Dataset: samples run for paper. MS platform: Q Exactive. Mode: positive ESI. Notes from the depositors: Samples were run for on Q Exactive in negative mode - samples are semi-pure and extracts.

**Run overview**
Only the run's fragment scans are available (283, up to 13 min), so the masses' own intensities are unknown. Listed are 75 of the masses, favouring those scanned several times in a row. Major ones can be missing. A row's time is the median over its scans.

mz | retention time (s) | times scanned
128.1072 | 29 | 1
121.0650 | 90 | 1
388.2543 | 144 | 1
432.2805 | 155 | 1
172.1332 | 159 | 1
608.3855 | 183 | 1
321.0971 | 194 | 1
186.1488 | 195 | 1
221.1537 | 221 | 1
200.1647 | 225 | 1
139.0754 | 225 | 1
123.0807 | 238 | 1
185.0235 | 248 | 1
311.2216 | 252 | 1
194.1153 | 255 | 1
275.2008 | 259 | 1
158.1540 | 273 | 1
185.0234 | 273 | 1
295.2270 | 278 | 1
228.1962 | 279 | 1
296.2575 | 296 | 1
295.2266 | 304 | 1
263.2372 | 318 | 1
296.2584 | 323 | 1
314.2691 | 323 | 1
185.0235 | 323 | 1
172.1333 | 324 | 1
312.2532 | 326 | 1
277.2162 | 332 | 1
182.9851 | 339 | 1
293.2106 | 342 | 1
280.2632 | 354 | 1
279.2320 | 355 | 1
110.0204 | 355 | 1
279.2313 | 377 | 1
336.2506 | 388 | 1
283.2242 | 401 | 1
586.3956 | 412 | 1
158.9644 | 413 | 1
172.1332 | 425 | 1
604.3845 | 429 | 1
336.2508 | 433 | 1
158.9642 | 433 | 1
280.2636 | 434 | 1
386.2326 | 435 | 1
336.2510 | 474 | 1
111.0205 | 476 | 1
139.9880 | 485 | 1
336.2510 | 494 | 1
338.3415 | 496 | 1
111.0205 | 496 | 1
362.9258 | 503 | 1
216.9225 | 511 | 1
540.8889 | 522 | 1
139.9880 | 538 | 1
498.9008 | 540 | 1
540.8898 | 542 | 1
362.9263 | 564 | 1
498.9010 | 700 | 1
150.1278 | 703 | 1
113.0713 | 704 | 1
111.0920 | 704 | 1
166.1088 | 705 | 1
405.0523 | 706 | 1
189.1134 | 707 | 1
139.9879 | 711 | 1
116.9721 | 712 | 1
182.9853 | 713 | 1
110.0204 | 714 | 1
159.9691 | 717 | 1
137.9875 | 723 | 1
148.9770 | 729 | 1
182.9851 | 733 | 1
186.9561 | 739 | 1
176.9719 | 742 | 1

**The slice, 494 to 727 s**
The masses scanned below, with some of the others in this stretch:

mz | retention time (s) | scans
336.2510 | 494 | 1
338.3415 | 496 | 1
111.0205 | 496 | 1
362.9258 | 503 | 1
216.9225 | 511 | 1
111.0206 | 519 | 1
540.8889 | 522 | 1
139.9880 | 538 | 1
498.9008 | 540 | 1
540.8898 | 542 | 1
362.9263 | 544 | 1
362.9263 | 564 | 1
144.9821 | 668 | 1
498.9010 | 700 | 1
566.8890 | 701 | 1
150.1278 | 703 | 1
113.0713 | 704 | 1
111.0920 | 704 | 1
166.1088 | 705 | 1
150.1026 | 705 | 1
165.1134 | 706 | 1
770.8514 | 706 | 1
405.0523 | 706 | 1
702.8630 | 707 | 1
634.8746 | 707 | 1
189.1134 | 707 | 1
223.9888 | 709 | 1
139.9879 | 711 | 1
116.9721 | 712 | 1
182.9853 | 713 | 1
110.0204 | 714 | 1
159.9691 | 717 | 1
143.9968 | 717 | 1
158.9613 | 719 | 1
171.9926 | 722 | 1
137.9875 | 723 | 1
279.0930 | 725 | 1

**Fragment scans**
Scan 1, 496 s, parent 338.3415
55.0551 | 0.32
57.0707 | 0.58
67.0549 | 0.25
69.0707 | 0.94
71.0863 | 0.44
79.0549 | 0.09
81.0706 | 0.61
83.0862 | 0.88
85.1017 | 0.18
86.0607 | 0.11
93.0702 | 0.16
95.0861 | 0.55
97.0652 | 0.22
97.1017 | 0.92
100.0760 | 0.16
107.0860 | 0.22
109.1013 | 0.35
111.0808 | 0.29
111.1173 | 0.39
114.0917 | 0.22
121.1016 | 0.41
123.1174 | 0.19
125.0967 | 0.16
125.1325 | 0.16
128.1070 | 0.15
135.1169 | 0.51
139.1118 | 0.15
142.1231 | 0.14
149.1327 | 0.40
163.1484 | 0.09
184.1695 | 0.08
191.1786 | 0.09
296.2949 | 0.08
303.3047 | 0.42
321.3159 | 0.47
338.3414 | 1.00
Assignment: C22H43NO, seen as [M+H]+: FA 22:1 amide. (fatty acid amide).
Peaks:
- 55.0551: C4H7+
- 57.0707: C4H9+
- 67.0549: C5H7+
- 69.0707: C5H9+
- 71.0863: C5H11+
- 81.0706: C6H9+
- 83.0862: C6H11+
- 85.1017: C6H13+
- 86.0607: C4H8NO+
- 93.0702: C7H9+
- 95.0861: C7H11+
- 97.0652: C6H9O+
- 97.1017: C7H13+
- 100.0760: C5H10NO+
- 107.0860: C8H11+
- 109.1013: C8H13+
- 111.0808: C7H11O+
- 111.1173: C8H15+
- 114.0917: C6H12NO+
- 121.1016: C9H13+
- 123.1174: C9H15+
- 125.0967: C8H13O+
- 125.1325: C9H17+
- 128.1070: C7H14NO+
- 135.1169: C10H15+
- 139.1118: C9H15O+ loss of C13H29N
- 142.1231: C8H16NO+ loss of C14H28
- 149.1327: C11H17+
- 163.1484: C12H19+
- 184.1695: C11H22NO+ loss of C11H22
- 303.3047: C22H39+ loss of H2O + NH3
- 321.3159: C22H41O+ loss of NH3
- 338.3414: C22H44NO+ precursor

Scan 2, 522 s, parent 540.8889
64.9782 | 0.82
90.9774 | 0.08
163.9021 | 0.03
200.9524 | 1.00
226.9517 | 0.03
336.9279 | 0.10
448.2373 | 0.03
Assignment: Likely inorganic or metal-containing ion. (p = 0.80)

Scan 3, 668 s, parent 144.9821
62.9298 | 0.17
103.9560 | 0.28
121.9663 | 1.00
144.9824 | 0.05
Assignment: Likely inorganic or metal-containing ion. (p = 0.80)

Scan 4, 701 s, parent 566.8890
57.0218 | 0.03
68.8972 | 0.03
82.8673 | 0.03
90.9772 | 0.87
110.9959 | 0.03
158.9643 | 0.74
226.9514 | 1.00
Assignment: Likely salt cluster ion. (p = 0.80)

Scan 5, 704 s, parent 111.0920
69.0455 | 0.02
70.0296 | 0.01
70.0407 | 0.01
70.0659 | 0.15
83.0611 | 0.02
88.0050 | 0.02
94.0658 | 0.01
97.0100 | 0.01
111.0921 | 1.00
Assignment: Ion formula C6H11N2+; adduct and structure open. (p = 0.99).
Peaks:
- 69.0455: C3H5N2+ loss of C3H6
- 70.0659: C4H8N+ loss of C2H3N
- 83.0611: C4H7N2+ loss of C2H4
- 94.0658: C6H8N+ loss of NH3
- 111.0921: C6H11N2+ precursor

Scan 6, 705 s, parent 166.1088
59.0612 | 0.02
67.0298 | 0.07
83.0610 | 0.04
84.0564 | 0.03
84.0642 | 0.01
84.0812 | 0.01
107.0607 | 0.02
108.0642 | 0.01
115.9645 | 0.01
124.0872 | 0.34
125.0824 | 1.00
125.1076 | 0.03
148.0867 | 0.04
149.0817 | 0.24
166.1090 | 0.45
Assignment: Ion formula C7H12N5+; adduct and structure open. (p = 1.00).
Peaks:
- 67.0298: C3H3N2+ loss of C4H9N3
- 83.0610: C4H7N2+ loss of C3H5N3
- 124.0872: C6H10N3+ loss of CH2N2
- 125.0824: C5H9N4+ loss of C2H3N
- 149.0817: C7H9N4+ loss of NH3
- 166.1090: C7H12N5+ precursor

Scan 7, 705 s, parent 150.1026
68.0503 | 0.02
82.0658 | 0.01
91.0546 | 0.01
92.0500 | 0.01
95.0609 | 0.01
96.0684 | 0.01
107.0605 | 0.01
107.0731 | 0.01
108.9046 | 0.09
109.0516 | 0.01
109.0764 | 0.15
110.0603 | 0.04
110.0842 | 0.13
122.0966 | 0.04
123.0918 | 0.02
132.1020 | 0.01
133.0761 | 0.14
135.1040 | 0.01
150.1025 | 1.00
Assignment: Ion formula C8H12N3+; adduct and structure open. (p = 1.00).
Peaks:
- 68.0503: C4H6N+ loss of C4H6N2
- 82.0658: C5H8N+ loss of C3H4N2
- 91.0546: C7H7+ loss of CH5N3
- 92.0500: C6H6N+ loss of C2H6N2
- 95.0609: C5H7N2+ loss of C3H5N
- 107.0605: C6H7N2+ loss of C2H5N
- 109.0764: C6H9N2+ loss of C2H3N
- 123.0918: C7H11N2+ loss of HCN
- 133.0761: C8H9N2+ loss of NH3
- 150.1025: C8H12N3+ precursor

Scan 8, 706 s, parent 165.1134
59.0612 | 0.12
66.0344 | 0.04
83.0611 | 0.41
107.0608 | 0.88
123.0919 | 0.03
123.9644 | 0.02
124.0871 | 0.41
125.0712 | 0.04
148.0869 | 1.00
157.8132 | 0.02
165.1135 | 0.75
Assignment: Ion formula C8H13N4+; adduct and structure open. (p = 1.00).
Peaks:
- 59.0612: C2H7N2+ loss of C6H6N2
- 83.0611: C4H7N2+ loss of C4H6N2
- 107.0608: C6H7N2+ loss of C2H6N2
- 124.0871: C6H10N3+ loss of C2H3N
- 148.0869: C8H10N3+ loss of NH3
- 165.1135: C8H13N4+ precursor

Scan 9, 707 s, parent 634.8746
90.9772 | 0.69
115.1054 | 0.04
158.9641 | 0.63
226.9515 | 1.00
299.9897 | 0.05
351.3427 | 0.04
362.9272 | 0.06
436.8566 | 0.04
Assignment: Likely salt cluster ion. (p = 0.80)

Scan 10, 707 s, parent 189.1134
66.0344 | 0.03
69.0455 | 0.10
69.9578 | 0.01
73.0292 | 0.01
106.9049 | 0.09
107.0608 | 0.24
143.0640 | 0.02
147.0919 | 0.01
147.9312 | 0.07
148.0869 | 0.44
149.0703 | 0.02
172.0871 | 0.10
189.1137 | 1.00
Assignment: Ion formula C10H13N4+; adduct and structure open. (p = 0.99).
Peaks:
- 66.0344: C4H4N+ loss of C6H9N3
- 69.0455: C3H5N2+ loss of C7H8N2
- 107.0608: C6H7N2+ loss of C4H6N2
- 148.0869: C8H10N3+ loss of C2H3N
- 172.0871: C10H10N3+ loss of NH3
- 189.1137: C10H13N4+ precursor

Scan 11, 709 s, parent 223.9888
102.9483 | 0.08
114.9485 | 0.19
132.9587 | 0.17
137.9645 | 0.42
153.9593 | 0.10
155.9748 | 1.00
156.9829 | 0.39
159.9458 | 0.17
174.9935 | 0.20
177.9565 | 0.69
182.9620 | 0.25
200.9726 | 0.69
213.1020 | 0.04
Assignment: Likely inorganic or metal-containing ion. (p = 0.80)

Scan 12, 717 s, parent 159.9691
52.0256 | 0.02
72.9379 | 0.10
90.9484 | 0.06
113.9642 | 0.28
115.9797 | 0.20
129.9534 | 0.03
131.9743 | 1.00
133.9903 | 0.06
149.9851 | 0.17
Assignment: Likely inorganic or metal-containing ion. (p = 0.80)

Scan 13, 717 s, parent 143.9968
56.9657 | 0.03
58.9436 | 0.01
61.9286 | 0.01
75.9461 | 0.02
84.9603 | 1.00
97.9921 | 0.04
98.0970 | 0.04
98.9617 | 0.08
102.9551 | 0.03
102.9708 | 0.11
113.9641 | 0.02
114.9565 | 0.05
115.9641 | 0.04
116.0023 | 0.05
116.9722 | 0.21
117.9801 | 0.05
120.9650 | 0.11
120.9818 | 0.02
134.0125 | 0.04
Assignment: Likely inorganic or metal-containing ion. (p = 0.80)

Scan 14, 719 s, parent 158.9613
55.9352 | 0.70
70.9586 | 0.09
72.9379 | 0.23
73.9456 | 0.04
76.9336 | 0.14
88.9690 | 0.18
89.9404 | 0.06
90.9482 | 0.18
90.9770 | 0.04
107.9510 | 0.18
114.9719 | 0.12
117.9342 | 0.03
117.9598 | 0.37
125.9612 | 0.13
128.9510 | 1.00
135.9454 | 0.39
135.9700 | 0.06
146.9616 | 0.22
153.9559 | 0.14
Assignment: Likely salt cluster ion. (p = 0.80)

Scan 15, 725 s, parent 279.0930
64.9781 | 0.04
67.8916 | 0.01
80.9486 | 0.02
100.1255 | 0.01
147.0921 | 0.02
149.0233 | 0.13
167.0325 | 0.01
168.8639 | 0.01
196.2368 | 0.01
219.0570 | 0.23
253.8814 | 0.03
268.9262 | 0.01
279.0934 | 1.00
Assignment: Ion formula probably C18H16OP+. This scan alone may not settle the call.

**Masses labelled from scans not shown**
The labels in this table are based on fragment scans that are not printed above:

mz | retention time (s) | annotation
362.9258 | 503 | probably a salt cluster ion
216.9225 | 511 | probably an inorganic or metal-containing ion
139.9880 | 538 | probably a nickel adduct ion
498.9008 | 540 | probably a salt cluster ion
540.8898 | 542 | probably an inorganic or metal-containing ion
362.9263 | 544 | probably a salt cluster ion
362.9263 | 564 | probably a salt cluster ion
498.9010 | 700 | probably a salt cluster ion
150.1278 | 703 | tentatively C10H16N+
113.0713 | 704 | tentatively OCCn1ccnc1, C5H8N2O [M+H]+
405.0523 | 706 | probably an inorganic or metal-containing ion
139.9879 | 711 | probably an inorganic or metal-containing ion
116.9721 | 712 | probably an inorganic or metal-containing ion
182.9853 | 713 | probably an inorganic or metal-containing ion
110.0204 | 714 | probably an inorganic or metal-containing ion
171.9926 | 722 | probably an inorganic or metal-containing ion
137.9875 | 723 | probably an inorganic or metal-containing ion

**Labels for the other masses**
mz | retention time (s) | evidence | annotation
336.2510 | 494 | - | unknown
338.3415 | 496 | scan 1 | putatively FA 22:1 amide, C22H43NO [M+H]+, usually a lab contaminant
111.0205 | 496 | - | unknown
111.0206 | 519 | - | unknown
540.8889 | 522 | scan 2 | probably an inorganic or metal-containing ion
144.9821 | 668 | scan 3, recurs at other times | probably an inorganic or metal-containing ion (perhaps background, or a peak's tail)
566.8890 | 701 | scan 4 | probably a salt cluster ion
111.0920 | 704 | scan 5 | C6H11N2+
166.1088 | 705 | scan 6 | C7H12N5+
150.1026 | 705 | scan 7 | C8H12N3+
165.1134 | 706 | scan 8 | C8H13N4+
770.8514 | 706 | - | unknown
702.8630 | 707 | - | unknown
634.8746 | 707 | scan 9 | probably a salt cluster ion
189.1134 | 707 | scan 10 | C10H13N4+
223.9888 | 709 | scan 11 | probably an inorganic or metal-containing ion
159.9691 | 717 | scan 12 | probably an inorganic or metal-containing ion
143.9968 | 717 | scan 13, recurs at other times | probably an inorganic or metal-containing ion (perhaps background, or a peak's tail)
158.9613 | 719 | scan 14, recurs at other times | probably a salt cluster ion (perhaps background, or a peak's tail)
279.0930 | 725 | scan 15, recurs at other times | tentatively C18H16OP+ (perhaps background, or a peak's tail)